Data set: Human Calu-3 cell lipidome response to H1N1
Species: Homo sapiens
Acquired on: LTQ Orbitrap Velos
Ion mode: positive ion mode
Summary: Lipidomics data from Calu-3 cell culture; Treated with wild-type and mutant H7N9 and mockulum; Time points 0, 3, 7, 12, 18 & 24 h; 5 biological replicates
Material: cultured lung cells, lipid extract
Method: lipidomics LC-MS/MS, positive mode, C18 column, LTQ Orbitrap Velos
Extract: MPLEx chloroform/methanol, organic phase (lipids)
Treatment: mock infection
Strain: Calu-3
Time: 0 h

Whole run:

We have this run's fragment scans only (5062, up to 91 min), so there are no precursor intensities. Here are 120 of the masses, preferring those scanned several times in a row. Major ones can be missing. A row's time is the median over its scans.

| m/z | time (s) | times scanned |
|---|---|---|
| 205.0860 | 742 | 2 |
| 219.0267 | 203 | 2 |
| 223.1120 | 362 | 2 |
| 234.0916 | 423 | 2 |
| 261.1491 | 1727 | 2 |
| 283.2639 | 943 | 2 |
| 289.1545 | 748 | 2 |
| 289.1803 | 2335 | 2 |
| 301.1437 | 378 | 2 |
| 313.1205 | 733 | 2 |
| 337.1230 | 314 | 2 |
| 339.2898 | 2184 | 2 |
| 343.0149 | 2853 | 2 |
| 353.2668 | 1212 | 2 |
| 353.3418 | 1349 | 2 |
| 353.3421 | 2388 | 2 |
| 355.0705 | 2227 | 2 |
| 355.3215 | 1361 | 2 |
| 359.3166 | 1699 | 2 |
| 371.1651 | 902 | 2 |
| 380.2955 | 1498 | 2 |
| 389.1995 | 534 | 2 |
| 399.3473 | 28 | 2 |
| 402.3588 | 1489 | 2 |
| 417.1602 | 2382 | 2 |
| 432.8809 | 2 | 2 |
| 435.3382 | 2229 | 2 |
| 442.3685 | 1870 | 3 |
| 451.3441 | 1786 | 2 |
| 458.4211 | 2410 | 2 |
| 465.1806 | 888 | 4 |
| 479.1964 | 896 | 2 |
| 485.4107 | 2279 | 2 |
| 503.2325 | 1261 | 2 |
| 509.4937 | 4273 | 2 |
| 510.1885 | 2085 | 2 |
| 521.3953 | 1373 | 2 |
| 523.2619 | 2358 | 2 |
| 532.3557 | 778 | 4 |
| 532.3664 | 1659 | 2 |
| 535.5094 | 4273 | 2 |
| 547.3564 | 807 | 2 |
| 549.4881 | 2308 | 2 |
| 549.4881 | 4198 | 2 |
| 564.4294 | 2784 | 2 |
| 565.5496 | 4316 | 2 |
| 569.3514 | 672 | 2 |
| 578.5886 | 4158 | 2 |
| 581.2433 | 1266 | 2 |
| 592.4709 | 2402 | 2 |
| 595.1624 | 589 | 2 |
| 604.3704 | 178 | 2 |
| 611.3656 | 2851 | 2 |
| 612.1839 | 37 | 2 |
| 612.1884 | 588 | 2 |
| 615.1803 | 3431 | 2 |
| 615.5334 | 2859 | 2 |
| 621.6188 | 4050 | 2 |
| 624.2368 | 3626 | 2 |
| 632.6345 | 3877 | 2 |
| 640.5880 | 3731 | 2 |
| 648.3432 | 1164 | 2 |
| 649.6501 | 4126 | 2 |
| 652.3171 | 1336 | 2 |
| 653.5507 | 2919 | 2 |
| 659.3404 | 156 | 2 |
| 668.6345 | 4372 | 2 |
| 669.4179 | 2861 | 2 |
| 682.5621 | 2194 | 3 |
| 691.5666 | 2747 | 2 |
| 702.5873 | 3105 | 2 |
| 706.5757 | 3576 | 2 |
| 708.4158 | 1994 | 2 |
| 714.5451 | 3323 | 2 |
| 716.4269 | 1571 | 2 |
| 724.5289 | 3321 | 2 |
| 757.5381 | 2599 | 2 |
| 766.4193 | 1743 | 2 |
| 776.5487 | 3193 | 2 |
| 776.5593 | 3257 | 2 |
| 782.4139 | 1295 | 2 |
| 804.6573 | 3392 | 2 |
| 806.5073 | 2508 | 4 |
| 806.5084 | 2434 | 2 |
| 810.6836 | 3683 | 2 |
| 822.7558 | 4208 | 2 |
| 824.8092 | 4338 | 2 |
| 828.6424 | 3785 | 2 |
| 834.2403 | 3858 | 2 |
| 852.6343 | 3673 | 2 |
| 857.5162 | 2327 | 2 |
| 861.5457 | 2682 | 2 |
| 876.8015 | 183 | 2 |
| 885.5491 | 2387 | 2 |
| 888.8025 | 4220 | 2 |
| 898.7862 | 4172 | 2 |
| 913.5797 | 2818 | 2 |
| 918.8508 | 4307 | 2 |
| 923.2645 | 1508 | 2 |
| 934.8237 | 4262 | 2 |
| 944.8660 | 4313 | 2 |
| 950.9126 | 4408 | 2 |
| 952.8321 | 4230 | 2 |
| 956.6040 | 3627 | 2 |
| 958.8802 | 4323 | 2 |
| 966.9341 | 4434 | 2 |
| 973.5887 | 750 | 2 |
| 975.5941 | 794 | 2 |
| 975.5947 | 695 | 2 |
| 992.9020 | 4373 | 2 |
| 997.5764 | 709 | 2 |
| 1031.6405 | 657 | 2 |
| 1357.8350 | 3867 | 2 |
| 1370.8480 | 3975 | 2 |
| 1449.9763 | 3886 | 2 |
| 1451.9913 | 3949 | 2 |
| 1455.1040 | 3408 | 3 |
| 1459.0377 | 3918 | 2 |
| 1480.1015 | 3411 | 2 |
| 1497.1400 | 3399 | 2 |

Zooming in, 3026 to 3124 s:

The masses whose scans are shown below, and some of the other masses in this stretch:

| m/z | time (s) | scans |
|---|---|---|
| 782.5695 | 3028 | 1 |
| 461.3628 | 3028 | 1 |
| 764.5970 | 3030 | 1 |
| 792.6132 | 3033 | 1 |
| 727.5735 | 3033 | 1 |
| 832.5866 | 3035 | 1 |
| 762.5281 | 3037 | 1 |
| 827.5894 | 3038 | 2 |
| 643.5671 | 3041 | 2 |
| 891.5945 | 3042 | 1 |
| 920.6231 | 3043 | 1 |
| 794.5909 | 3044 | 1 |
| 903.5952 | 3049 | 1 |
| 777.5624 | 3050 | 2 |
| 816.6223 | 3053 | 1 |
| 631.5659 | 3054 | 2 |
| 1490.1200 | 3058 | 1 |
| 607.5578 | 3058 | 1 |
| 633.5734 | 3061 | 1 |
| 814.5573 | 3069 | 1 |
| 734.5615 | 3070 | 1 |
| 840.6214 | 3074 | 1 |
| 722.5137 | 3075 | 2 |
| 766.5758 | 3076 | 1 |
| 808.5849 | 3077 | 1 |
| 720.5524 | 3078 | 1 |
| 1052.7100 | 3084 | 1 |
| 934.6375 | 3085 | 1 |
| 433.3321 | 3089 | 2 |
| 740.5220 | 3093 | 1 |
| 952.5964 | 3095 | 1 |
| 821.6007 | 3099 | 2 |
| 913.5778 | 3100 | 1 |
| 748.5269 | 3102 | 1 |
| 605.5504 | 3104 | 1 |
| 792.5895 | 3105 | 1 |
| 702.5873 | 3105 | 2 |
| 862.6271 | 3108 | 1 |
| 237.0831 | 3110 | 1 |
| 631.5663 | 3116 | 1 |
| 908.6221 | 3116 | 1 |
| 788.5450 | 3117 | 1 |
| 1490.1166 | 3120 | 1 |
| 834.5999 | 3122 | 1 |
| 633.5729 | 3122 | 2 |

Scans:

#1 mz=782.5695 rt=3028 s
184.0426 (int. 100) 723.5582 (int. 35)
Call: Tentative composition C44H81NO8P+.

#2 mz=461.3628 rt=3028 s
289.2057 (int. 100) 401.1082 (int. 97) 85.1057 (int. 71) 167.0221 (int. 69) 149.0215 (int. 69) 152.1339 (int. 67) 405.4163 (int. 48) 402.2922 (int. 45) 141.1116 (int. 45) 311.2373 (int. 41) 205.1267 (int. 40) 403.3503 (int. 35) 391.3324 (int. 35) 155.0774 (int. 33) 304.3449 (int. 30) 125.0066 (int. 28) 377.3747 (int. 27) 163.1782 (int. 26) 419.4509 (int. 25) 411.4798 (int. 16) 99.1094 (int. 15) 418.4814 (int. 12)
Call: Tentative composition C29H49O4+. This scan alone may not settle the call.

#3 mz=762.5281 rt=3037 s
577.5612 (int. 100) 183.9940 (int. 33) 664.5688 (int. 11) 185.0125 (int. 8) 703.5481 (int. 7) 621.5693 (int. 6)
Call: Tentative composition C40H77NO10P+. This scan alone may not settle the call.

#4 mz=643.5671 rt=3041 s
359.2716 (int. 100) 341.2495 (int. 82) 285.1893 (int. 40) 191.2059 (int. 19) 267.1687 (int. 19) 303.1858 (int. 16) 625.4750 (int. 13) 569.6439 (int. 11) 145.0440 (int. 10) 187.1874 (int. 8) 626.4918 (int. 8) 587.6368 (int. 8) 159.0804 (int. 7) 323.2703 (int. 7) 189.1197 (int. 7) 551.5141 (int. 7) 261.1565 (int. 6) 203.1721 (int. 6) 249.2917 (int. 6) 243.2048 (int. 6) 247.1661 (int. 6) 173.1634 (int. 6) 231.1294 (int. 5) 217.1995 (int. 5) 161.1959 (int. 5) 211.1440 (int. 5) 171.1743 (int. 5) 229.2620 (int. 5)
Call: Tentative composition C42H75O4+. This scan alone may not settle the call.

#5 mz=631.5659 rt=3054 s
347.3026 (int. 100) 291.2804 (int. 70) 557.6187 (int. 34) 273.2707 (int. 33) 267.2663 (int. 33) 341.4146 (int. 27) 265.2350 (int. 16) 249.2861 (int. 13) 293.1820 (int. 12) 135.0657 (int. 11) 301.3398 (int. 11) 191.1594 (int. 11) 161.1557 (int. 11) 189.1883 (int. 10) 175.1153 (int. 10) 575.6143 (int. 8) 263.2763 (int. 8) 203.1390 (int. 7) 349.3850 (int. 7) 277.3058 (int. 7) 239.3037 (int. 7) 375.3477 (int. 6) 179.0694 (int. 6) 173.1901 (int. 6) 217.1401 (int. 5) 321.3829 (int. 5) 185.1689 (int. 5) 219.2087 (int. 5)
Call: Tentative composition C41H75O4+. This scan alone may not settle the call.

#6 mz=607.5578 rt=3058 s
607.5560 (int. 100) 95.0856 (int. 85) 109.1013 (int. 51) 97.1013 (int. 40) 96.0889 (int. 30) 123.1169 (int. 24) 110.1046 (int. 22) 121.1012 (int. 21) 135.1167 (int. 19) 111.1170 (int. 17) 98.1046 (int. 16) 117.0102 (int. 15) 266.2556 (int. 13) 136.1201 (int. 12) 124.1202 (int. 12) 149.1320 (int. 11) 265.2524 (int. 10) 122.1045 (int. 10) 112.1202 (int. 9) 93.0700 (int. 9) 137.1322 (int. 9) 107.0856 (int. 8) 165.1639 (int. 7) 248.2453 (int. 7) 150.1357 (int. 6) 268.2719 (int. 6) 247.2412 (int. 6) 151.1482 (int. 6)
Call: Tentative composition C39H73O4+. The selected precursor is its M+2 isotope peak. (p = 0.60)

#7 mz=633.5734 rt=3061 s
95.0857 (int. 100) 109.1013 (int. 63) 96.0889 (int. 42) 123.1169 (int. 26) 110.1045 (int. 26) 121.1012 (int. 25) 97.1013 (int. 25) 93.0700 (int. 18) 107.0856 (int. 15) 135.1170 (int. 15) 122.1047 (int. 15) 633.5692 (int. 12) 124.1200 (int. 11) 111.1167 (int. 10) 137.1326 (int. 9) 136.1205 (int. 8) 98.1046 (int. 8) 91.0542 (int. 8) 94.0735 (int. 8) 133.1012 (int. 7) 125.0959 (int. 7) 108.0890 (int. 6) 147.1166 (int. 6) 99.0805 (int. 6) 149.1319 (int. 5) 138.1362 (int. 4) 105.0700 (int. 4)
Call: Tentative composition C41H75O4+. The selected precursor is its M+2 isotope peak. (p = 0.53)

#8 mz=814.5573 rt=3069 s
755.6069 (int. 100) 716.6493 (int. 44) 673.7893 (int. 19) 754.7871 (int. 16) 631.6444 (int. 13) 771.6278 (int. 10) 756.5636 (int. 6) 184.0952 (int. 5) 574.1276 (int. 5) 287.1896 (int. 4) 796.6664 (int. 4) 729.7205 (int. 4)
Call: Tentative composition C42H82NNaO10P+. Much of the strong signal is not assigned to this ion.

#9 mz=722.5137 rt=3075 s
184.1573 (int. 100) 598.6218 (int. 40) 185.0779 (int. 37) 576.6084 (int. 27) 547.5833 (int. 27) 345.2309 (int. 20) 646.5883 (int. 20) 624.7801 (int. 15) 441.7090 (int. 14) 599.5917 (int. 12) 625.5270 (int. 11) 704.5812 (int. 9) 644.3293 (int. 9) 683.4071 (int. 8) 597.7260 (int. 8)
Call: Tentative composition C41H73NO7P+.

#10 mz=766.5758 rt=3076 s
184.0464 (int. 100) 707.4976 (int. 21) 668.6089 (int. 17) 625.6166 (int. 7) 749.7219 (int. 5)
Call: Tentative composition C44H81NO7P+. This scan alone may not settle the call.

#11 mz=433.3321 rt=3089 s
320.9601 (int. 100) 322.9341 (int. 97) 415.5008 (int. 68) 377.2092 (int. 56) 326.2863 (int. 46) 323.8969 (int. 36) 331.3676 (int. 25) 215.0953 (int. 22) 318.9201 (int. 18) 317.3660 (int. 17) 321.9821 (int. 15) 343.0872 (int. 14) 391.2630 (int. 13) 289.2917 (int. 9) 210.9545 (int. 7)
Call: Tentative composition C27H45O4+. The call may need more than this one scan.

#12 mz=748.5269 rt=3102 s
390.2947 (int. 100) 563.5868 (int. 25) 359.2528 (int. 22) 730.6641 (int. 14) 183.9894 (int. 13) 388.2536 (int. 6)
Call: Tentative composition C43H75NO7P+. This scan alone may not settle the call.

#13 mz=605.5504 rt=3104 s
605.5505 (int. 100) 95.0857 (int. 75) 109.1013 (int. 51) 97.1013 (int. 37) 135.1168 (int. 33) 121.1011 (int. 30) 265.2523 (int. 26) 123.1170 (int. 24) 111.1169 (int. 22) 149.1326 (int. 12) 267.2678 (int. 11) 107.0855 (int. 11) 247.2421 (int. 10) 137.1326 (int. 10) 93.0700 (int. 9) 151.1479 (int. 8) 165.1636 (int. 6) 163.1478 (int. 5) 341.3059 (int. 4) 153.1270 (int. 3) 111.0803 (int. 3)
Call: Ion C39H73O4+, likely [M+H-H2O]+ of C39H74O5; structure open. (p = 0.95). Class: Glycerolipids.
Annotated peaks: 605.5505 C39H73O4+ precursor; 341.3059 C21H41O3+; 267.2678 C18H35O+; 265.2523 C18H33O+; 247.2421 C18H31+; 165.1636 C12H21+; 163.1478 C12H19+; 153.1270 C10H17O+; 151.1479 C11H19+; 149.1326 C11H17+; 137.1326 C10H17+; 135.1168 C10H15+; 123.1170 C9H15+; 121.1011 C9H13+; 111.1169 C8H15+; 111.0803 C7H11O+; 109.1013 C8H13+; 107.0855 C8H11+; 97.1013 C7H13+; 95.0857 C7H11+; 93.0700 C7H9+

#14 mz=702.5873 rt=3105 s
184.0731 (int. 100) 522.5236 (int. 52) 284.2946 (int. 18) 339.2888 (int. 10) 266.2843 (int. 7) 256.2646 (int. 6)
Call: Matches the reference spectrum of HexCer 34:0;O2: C40H79NO8, ion [M+H]+. Only the total of carbons and double bonds is known. (hexosylceramide).
Annotated peaks: 522.5236 C34H68NO2+; 284.2946 C18H38NO+; 266.2843 C18H36N+; 256.2646 C16H34NO+

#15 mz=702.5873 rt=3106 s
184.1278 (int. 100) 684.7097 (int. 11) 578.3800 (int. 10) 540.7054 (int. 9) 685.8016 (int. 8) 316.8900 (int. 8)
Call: Composition C40H80NO8+; not identified further. This scan alone may not settle the call. Much of the strong signal is not assigned to this ion.

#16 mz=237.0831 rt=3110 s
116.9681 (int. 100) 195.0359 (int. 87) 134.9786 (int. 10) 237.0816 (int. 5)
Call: Likely inorganic or metal-containing ion. (p = 0.93)

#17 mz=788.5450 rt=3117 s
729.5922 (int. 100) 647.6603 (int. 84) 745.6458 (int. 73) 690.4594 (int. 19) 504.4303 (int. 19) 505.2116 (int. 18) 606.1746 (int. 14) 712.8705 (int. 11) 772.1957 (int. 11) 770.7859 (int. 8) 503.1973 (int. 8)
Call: Tentative composition C42H79NO10P+. Much of the strong signal is not assigned to this ion.

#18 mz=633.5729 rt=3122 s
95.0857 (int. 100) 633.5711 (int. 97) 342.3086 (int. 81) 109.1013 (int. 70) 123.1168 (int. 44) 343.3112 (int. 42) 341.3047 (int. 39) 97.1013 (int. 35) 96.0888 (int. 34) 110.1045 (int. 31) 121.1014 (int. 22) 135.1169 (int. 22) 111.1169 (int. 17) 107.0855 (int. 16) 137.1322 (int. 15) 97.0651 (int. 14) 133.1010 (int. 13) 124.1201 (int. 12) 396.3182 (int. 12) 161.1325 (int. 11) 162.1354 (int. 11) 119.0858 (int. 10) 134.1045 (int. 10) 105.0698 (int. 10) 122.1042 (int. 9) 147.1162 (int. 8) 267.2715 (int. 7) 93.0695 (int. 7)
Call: Tentative composition C41H75O4+.

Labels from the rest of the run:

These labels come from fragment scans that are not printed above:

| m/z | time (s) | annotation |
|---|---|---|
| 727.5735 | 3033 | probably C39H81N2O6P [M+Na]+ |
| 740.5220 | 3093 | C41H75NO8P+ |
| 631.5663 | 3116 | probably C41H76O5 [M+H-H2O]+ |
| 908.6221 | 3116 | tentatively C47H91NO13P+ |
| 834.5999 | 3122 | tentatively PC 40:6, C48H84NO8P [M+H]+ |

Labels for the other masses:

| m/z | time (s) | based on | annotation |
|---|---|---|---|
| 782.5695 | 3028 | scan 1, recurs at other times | tentatively C44H81NO8P+ (perhaps background, or a peak's tail) |
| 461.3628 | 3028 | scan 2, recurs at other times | tentatively C29H49O4+ (perhaps background, or a peak's tail) |
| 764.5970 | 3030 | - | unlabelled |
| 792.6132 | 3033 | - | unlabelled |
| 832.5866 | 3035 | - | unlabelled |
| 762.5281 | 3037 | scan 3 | tentatively C40H77NO10P+ |
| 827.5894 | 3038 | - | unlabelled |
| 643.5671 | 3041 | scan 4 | tentatively C42H75O4+ |
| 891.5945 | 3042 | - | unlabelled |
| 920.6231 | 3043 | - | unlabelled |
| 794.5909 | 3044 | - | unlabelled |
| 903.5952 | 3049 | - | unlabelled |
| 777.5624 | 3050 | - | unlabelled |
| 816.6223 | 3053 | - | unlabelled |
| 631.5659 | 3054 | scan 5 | tentatively C41H75O4+ |
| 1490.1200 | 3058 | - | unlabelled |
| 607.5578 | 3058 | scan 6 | perhaps an isotope peak of C39H73O4+ |
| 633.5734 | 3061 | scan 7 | perhaps an isotope peak of C41H75O4+ |
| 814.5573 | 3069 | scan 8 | tentatively C42H82NNaO10P+ (the spectrum may be mixed) |
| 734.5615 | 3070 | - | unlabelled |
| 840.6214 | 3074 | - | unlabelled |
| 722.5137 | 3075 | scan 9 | tentatively C41H73NO7P+ |
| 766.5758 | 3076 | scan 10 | tentatively C44H81NO7P+ |
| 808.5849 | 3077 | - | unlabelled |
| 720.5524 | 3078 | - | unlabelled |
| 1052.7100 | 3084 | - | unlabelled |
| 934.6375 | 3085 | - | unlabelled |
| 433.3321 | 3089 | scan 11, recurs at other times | tentatively C27H45O4+ (perhaps background, or a peak's tail) |
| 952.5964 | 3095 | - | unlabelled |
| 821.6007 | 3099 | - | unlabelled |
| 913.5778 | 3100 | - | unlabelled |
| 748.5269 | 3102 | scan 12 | tentatively C43H75NO7P+ |
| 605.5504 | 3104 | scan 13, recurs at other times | probably C39H74O5 [M+H-H2O]+ (perhaps background, or a peak's tail) |
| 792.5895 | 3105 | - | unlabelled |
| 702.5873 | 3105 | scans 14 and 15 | putatively HexCer 34:0;O2, C40H79NO8 [M+H]+ |
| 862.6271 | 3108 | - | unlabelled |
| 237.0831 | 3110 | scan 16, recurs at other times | probably an inorganic or metal-containing ion (perhaps background, or a peak's tail) |
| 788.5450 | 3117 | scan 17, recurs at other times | tentatively C42H79NO10P+ (the spectrum may be mixed) (perhaps background, or a peak's tail) |
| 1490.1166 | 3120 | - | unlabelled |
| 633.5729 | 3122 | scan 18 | perhaps an isotope peak of C41H75O4+ |